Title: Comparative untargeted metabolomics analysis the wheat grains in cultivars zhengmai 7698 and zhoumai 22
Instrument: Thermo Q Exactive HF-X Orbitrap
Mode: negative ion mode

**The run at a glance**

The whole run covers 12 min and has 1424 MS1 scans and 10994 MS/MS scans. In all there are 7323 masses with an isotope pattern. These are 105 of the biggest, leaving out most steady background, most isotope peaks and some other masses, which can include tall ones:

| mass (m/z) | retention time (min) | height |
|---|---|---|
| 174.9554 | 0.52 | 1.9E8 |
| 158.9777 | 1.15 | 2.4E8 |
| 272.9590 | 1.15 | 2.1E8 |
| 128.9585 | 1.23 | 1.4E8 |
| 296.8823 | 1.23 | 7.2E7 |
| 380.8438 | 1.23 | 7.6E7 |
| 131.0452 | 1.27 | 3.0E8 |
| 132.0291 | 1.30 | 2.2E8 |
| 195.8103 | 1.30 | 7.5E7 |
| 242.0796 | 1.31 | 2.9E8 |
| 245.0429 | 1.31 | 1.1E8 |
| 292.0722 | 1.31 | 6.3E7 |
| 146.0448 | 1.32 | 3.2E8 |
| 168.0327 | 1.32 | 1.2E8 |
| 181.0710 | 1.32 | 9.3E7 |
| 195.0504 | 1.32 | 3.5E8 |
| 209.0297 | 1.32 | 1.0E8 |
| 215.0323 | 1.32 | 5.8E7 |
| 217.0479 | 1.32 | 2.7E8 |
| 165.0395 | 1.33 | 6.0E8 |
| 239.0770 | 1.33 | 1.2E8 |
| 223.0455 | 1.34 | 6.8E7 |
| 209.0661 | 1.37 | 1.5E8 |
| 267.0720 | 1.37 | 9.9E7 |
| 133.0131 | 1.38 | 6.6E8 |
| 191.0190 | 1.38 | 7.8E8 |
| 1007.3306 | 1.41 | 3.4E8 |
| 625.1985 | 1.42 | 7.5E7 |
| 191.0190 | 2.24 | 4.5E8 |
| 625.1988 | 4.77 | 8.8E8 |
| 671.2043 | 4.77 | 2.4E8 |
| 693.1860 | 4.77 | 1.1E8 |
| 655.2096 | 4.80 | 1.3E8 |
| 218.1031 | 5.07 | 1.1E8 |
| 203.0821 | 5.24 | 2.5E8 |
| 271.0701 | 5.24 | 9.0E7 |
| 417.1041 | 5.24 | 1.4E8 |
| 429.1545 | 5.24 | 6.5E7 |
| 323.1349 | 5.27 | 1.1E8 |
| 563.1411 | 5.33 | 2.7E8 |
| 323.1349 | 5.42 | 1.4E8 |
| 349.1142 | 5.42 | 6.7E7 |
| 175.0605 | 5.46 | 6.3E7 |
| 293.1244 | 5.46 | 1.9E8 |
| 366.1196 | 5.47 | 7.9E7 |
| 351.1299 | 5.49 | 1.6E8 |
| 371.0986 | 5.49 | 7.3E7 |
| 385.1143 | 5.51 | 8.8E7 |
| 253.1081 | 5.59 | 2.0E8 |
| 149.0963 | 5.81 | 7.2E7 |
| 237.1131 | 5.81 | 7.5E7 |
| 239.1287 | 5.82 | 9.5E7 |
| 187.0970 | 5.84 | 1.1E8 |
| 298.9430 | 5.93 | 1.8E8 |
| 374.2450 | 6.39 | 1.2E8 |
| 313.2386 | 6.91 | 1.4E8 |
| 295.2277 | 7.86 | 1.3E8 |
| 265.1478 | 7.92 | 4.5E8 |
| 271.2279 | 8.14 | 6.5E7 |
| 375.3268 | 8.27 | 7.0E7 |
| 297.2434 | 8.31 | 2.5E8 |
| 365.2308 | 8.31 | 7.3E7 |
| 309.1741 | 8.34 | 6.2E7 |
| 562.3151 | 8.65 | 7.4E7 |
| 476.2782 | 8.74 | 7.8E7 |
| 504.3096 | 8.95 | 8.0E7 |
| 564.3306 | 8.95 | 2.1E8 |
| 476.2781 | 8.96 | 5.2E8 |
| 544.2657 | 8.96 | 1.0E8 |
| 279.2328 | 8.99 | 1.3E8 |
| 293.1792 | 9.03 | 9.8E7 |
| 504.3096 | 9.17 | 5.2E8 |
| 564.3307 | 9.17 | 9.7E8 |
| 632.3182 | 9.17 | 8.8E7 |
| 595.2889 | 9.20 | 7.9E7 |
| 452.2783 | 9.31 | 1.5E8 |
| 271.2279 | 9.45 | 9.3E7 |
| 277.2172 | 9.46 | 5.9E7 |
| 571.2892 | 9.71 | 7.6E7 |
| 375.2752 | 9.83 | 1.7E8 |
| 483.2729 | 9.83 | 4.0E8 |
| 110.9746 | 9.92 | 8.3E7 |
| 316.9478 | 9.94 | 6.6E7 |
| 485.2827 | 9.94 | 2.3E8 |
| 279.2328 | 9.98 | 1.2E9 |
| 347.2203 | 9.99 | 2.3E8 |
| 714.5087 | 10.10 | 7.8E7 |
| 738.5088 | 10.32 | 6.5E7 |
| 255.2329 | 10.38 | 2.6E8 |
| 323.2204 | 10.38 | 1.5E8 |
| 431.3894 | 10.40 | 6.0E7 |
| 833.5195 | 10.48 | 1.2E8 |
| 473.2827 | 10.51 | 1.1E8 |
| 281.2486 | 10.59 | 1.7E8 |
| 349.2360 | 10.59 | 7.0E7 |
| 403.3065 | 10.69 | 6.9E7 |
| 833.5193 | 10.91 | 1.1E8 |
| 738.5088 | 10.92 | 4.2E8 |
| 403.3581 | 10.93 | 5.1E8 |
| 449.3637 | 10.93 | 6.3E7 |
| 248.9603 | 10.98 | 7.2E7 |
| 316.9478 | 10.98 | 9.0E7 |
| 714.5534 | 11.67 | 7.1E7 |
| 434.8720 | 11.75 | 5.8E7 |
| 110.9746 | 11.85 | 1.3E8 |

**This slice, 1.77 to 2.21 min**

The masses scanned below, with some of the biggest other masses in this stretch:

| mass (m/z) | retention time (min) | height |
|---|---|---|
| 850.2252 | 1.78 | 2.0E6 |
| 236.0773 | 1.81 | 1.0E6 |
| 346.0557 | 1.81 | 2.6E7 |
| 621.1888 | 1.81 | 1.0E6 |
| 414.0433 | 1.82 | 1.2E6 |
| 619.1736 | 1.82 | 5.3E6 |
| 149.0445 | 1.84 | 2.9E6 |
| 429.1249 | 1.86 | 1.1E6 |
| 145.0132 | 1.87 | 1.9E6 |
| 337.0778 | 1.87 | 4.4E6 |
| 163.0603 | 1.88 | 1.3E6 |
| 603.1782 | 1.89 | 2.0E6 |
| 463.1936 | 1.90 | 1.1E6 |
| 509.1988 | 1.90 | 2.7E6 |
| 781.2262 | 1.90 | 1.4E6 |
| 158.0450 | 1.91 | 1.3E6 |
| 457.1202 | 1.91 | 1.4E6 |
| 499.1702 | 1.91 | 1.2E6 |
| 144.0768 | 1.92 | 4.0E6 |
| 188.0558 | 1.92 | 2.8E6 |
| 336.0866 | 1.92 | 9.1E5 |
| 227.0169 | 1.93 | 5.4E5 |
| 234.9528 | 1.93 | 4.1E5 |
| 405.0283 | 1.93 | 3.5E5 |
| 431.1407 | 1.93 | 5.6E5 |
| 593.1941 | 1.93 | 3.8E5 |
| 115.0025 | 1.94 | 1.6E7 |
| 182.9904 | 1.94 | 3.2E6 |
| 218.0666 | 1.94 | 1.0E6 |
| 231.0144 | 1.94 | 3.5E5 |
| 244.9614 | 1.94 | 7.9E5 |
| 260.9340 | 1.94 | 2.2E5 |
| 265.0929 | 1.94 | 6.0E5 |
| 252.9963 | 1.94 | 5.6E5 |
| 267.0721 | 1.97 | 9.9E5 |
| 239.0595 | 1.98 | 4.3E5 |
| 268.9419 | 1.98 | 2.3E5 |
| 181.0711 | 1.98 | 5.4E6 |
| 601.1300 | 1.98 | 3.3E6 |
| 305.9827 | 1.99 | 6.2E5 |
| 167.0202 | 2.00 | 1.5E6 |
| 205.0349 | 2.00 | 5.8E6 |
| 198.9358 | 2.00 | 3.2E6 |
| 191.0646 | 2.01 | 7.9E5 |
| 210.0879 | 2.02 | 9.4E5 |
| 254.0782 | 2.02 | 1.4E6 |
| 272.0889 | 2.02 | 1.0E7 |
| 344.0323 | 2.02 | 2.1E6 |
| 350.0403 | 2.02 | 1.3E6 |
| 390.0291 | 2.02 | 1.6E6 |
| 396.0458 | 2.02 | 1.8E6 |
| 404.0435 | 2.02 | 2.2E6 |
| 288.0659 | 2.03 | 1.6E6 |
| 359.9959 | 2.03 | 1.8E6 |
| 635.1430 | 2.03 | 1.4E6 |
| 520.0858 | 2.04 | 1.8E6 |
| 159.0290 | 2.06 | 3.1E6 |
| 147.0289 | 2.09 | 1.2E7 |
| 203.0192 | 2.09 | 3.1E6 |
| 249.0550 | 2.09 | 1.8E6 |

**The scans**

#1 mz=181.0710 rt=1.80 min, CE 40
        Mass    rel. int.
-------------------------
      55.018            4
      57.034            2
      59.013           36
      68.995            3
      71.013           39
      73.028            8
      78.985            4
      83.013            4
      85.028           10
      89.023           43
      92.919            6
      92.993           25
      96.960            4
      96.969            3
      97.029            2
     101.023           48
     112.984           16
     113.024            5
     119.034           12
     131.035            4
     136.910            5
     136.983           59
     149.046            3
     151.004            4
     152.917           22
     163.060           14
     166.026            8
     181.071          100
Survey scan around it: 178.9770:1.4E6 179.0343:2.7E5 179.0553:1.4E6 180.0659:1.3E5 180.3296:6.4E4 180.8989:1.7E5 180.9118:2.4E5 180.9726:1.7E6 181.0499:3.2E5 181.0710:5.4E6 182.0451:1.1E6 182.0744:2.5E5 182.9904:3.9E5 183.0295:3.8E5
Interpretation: [M-H]- of C6H14O6; probably Mannitol, OCC(O)C(O)C(O)C(O)CO or a near isomer. Estimated probability 0.85. Likely class: Organooxygen compounds.
Peaks:
55.018 C3H3O-
57.034 C3H5O-
59.013 C2H3O2-
71.013 C3H3O2-
73.028 C3H5O2-
83.013 C4H3O2-
85.028 C4H5O2-
89.023 C3H5O3- (C3H8O3 lost)
101.023 C4H5O3-
113.024 C5H5O3-
119.034 C4H7O4- (C2H6O2 lost)
163.060 C6H11O5- (H2O lost)
181.071 C6H13O6- precursor

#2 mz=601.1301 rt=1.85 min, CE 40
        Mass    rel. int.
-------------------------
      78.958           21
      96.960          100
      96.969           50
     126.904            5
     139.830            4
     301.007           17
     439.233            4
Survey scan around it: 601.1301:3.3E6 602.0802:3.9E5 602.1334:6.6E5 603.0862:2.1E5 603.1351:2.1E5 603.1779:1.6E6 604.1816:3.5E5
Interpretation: Likely inorganic or metal-containing ion. Estimated probability 0.80.

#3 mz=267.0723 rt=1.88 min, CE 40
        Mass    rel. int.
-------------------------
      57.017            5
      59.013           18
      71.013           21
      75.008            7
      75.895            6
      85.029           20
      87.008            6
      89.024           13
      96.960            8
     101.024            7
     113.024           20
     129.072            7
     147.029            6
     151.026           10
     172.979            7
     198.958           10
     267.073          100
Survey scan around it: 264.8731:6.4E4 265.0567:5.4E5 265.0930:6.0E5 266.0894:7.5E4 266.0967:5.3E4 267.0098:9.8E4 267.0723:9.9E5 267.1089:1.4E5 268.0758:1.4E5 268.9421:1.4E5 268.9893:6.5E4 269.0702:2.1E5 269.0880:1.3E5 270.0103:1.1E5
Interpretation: Mass differences fit C6H12O6 to 87.008.

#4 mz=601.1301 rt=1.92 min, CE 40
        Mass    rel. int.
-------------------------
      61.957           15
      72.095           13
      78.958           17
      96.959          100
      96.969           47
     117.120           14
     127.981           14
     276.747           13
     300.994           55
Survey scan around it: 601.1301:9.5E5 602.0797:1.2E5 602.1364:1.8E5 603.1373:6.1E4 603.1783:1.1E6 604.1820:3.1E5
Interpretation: Likely inorganic or metal-containing ion. Estimated probability 0.80.

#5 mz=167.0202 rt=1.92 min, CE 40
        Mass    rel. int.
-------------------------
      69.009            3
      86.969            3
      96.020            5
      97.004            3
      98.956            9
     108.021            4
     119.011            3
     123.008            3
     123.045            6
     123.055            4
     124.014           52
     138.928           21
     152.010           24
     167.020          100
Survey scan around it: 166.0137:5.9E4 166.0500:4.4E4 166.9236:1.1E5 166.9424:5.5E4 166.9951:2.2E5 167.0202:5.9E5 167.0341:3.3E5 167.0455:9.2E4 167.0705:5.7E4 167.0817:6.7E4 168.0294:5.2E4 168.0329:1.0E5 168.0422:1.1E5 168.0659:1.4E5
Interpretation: Mass differences fit HNCO to 124.014. The spectrum may be mixed.

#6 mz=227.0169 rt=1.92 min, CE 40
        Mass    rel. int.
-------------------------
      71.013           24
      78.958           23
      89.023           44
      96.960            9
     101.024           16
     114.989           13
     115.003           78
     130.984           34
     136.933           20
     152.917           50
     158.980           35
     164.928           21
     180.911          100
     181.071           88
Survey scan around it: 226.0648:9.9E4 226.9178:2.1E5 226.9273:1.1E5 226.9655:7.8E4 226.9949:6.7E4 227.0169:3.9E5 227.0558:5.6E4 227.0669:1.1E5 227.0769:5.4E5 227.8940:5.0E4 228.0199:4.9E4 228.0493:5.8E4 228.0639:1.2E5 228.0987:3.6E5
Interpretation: Ion formula C7H8NaO7-; adduct and structure open. Another ion of the same compound would help confirm this. Some main peaks are unassigned, so the spectrum may be mixed. The spectrum may be mixed.

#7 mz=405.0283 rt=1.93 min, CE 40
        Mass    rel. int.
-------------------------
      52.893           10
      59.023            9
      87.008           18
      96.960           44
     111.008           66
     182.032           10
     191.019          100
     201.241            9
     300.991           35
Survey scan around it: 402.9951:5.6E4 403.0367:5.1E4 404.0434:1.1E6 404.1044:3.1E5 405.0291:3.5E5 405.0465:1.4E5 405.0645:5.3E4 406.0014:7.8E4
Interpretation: Ranked ion formulas (unconfirmed): C10H17N2O11S2- 0.46.

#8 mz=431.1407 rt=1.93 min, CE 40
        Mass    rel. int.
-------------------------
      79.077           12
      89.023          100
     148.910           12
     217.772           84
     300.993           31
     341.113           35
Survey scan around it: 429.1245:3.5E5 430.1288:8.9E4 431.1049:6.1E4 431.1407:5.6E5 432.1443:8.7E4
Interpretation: Best ion formula, uncertain: C15H27O14-. This scan alone may not settle the call. Some main peaks are unassigned, so the spectrum may be mixed.

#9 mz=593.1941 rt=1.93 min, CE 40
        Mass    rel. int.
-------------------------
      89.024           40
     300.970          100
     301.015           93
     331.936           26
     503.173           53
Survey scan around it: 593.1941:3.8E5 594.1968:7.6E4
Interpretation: Best ion formula, uncertain: C21H37O19-. This scan alone may not settle the call.

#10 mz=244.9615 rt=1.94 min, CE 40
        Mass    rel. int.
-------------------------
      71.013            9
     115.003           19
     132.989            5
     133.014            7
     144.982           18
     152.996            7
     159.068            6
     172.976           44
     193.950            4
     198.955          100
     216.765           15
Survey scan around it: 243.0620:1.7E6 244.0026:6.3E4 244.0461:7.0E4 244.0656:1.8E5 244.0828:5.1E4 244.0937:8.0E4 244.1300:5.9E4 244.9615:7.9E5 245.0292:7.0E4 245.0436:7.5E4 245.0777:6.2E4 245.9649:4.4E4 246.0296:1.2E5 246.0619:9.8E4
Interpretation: Likely inorganic or metal-containing ion. Estimated probability 0.80.

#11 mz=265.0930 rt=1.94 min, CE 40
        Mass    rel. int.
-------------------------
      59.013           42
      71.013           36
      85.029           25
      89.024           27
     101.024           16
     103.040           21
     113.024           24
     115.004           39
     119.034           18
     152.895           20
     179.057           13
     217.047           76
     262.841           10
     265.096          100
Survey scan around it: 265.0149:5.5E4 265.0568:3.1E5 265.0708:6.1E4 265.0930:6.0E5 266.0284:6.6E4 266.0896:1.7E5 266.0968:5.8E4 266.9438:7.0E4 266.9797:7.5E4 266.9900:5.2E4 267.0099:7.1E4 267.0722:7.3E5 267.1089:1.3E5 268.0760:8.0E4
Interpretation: Mass differences fit C6H10O4 to 119.034, C6H10O5 to 103.040, C6H12O6 to 85.029.

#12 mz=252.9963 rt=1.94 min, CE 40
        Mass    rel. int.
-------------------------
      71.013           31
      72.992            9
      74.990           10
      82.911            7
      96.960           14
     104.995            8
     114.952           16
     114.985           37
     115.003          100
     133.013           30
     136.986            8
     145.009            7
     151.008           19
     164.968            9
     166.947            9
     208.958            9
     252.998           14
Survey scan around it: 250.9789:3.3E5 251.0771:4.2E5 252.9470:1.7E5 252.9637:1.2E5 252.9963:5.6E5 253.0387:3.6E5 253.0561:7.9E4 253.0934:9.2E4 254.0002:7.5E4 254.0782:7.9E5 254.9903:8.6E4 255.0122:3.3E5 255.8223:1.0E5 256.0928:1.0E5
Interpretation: Best ion formula, uncertain: C10H5O8-. The spectrum may be mixed.

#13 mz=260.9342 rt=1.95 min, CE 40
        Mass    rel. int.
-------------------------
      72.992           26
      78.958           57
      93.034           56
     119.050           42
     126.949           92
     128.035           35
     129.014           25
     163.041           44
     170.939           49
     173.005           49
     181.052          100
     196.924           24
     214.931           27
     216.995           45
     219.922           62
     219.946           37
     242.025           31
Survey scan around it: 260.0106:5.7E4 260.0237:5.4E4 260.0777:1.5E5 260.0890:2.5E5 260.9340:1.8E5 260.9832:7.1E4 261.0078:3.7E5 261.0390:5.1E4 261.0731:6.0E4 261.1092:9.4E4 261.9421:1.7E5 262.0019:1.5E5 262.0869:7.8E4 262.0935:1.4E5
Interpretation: Not annotated. The spectrum may be mixed.

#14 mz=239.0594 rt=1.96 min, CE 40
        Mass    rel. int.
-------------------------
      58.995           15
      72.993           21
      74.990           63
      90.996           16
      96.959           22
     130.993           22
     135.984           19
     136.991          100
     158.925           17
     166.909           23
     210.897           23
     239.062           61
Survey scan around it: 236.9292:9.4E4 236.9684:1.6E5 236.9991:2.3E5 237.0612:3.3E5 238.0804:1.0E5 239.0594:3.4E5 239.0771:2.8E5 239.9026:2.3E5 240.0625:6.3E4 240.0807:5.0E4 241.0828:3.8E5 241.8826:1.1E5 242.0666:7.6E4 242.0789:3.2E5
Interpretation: Mass differences fit C6H12O6 to 58.995. Ranked ion formulas (unconfirmed): C8H15O6S- 0.16.

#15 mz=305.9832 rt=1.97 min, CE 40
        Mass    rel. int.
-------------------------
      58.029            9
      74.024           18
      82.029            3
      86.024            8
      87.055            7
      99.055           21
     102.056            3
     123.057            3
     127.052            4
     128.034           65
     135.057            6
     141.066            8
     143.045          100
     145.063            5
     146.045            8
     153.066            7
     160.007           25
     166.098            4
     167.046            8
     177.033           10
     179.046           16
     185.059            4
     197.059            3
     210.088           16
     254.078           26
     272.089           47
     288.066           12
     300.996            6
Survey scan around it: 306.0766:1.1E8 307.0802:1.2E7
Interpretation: No confident match or formula. The spectrum may be mixed.

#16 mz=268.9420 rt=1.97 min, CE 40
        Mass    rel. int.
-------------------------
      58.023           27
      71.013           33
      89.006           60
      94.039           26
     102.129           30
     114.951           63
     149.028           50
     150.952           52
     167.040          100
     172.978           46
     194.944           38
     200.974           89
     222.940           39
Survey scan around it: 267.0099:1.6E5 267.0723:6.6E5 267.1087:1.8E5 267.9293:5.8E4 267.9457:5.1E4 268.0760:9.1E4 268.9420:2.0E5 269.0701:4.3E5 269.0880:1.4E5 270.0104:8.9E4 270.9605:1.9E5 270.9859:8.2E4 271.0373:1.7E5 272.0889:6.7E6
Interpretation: Likely inorganic or metal-containing ion. This scan alone may not settle the call. Estimated probability 0.78. The spectrum may be mixed.

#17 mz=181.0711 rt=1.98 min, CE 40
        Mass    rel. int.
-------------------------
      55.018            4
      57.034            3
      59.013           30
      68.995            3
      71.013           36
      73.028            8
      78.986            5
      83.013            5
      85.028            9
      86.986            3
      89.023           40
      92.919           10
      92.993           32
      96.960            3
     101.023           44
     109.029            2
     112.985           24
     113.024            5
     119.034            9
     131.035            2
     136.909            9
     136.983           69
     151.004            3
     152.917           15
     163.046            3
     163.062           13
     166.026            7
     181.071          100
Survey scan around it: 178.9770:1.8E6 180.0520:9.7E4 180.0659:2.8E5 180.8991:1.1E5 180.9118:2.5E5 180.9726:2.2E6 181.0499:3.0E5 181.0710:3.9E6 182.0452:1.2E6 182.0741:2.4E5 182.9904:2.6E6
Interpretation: Ion formula C6H13O6-; adduct and structure open.

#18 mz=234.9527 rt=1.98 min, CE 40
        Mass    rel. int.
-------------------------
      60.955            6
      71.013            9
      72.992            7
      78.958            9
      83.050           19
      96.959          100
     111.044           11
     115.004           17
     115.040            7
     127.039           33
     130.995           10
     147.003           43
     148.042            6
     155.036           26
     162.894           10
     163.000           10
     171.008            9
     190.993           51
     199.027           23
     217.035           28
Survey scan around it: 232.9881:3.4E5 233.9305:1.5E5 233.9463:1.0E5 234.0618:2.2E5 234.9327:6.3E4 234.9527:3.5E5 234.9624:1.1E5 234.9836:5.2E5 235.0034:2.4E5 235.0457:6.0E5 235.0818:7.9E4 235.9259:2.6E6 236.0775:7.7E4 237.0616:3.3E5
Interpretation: No annotation. The spectrum may be mixed.

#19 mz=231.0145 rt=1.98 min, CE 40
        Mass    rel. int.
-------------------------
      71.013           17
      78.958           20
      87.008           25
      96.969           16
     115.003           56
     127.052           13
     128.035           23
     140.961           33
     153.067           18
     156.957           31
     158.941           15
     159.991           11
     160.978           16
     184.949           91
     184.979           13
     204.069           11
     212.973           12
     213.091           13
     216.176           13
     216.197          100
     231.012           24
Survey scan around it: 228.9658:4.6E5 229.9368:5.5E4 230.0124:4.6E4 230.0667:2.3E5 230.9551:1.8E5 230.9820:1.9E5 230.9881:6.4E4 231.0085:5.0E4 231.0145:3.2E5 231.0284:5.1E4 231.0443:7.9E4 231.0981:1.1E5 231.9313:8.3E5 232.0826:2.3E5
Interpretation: The ion at 115.003 would be the monomer if this is a proton-bound dimer. The spectrum may be mixed.

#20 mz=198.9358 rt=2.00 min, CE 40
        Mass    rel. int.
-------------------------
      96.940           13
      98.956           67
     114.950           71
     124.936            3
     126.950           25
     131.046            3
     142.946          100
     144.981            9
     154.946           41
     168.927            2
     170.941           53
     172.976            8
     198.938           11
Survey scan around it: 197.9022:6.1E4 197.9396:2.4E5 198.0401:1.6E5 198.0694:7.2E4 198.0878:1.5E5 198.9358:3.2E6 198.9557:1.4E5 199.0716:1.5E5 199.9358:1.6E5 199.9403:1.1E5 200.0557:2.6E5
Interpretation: Likely inorganic or metal-containing ion. Estimated probability 0.80.

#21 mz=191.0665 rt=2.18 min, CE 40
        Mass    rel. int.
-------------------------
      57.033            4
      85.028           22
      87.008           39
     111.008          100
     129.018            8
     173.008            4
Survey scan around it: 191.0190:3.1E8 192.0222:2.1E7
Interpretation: Best ion formula, uncertain: C6H11N2O5-. Estimated probability 0.80. The spectrum may be mixed.
Peaks:
57.033 C3H5O-
85.028 C4H5O2-
87.008 C3H3O3-
111.008 C5H3O3-
129.018 C5H5O4- (CH6N2O lost)

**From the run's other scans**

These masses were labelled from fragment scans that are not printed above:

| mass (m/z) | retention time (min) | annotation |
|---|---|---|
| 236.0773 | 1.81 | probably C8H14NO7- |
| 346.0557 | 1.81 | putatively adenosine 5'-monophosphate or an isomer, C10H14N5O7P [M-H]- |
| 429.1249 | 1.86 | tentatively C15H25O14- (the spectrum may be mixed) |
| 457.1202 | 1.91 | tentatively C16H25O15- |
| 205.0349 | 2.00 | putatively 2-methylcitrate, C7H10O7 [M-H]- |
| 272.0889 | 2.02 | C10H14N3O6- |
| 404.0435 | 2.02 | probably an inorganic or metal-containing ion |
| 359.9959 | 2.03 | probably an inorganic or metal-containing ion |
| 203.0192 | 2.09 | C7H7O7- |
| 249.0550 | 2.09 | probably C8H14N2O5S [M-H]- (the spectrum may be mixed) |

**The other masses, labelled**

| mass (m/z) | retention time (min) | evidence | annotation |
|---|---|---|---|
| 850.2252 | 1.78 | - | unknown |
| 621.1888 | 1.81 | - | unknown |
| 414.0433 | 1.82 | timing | probably [M-H+HCOONa]- of the molecule that gives 346.0557 (putatively adenosine 5'-monophosphate or an isomer) |
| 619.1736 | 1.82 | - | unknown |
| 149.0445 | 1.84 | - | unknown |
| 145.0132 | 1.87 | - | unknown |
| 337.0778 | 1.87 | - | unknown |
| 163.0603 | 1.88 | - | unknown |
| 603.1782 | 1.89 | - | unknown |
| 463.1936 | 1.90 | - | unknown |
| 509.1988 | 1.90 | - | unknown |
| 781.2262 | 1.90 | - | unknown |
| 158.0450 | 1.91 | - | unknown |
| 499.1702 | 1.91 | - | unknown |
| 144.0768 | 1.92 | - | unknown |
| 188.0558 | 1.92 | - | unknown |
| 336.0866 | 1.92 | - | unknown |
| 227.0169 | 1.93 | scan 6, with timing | probably [M+Na-2H]- of the molecule that gives 205.0349 (putatively 2-methylcitrate) |
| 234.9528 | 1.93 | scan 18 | unknown |
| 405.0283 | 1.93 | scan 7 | unknown |
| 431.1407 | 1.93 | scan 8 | tentatively C15H27O14- (the spectrum may be mixed) |
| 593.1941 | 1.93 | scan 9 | tentatively C21H37O19- |
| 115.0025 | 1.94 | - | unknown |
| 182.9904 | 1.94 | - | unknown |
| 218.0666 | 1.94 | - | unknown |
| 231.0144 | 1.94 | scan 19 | unknown |
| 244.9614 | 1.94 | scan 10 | probably an inorganic or metal-containing ion |
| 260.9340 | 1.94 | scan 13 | unknown |
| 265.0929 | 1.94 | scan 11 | unknown |
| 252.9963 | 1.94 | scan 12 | tentatively C10H5O8- (the spectrum may be mixed) |
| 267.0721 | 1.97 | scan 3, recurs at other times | unknown (perhaps background, or a peak's tail) |
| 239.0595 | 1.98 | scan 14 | unknown |
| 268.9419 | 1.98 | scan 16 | probably an inorganic or metal-containing ion |
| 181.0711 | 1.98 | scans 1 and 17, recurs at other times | likely Mannitol or an isomer, C6H14O6 [M-H]- (perhaps background, or a peak's tail) |
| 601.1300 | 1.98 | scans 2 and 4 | probably an inorganic or metal-containing ion |
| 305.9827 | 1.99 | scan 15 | unknown |
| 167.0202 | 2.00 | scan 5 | unknown |
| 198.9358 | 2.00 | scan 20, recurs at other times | probably an inorganic or metal-containing ion (perhaps background, or a peak's tail) |
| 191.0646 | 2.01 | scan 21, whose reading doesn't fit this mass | unknown |
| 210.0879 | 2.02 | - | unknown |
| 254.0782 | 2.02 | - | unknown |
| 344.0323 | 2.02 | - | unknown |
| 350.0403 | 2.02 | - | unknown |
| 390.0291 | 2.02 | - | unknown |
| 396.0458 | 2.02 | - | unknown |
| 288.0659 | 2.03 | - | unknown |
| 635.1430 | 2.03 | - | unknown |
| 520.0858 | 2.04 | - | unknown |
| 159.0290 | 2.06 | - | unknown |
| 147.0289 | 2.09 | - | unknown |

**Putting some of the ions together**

- At 1.81 min, 2 masses probably come from one molecule, putatively adenosine 5'-monophosphate or an isomer (C10H14N5O7P): 346.0557 [M-H]- and 414.0433 [M-H+HCOONa]-.
- At 2.00 min, 2 masses probably come from one molecule, putatively 2-methylcitrate (C7H10O7): 205.0349 [M-H]- and 227.0169 [M+Na-2H]-.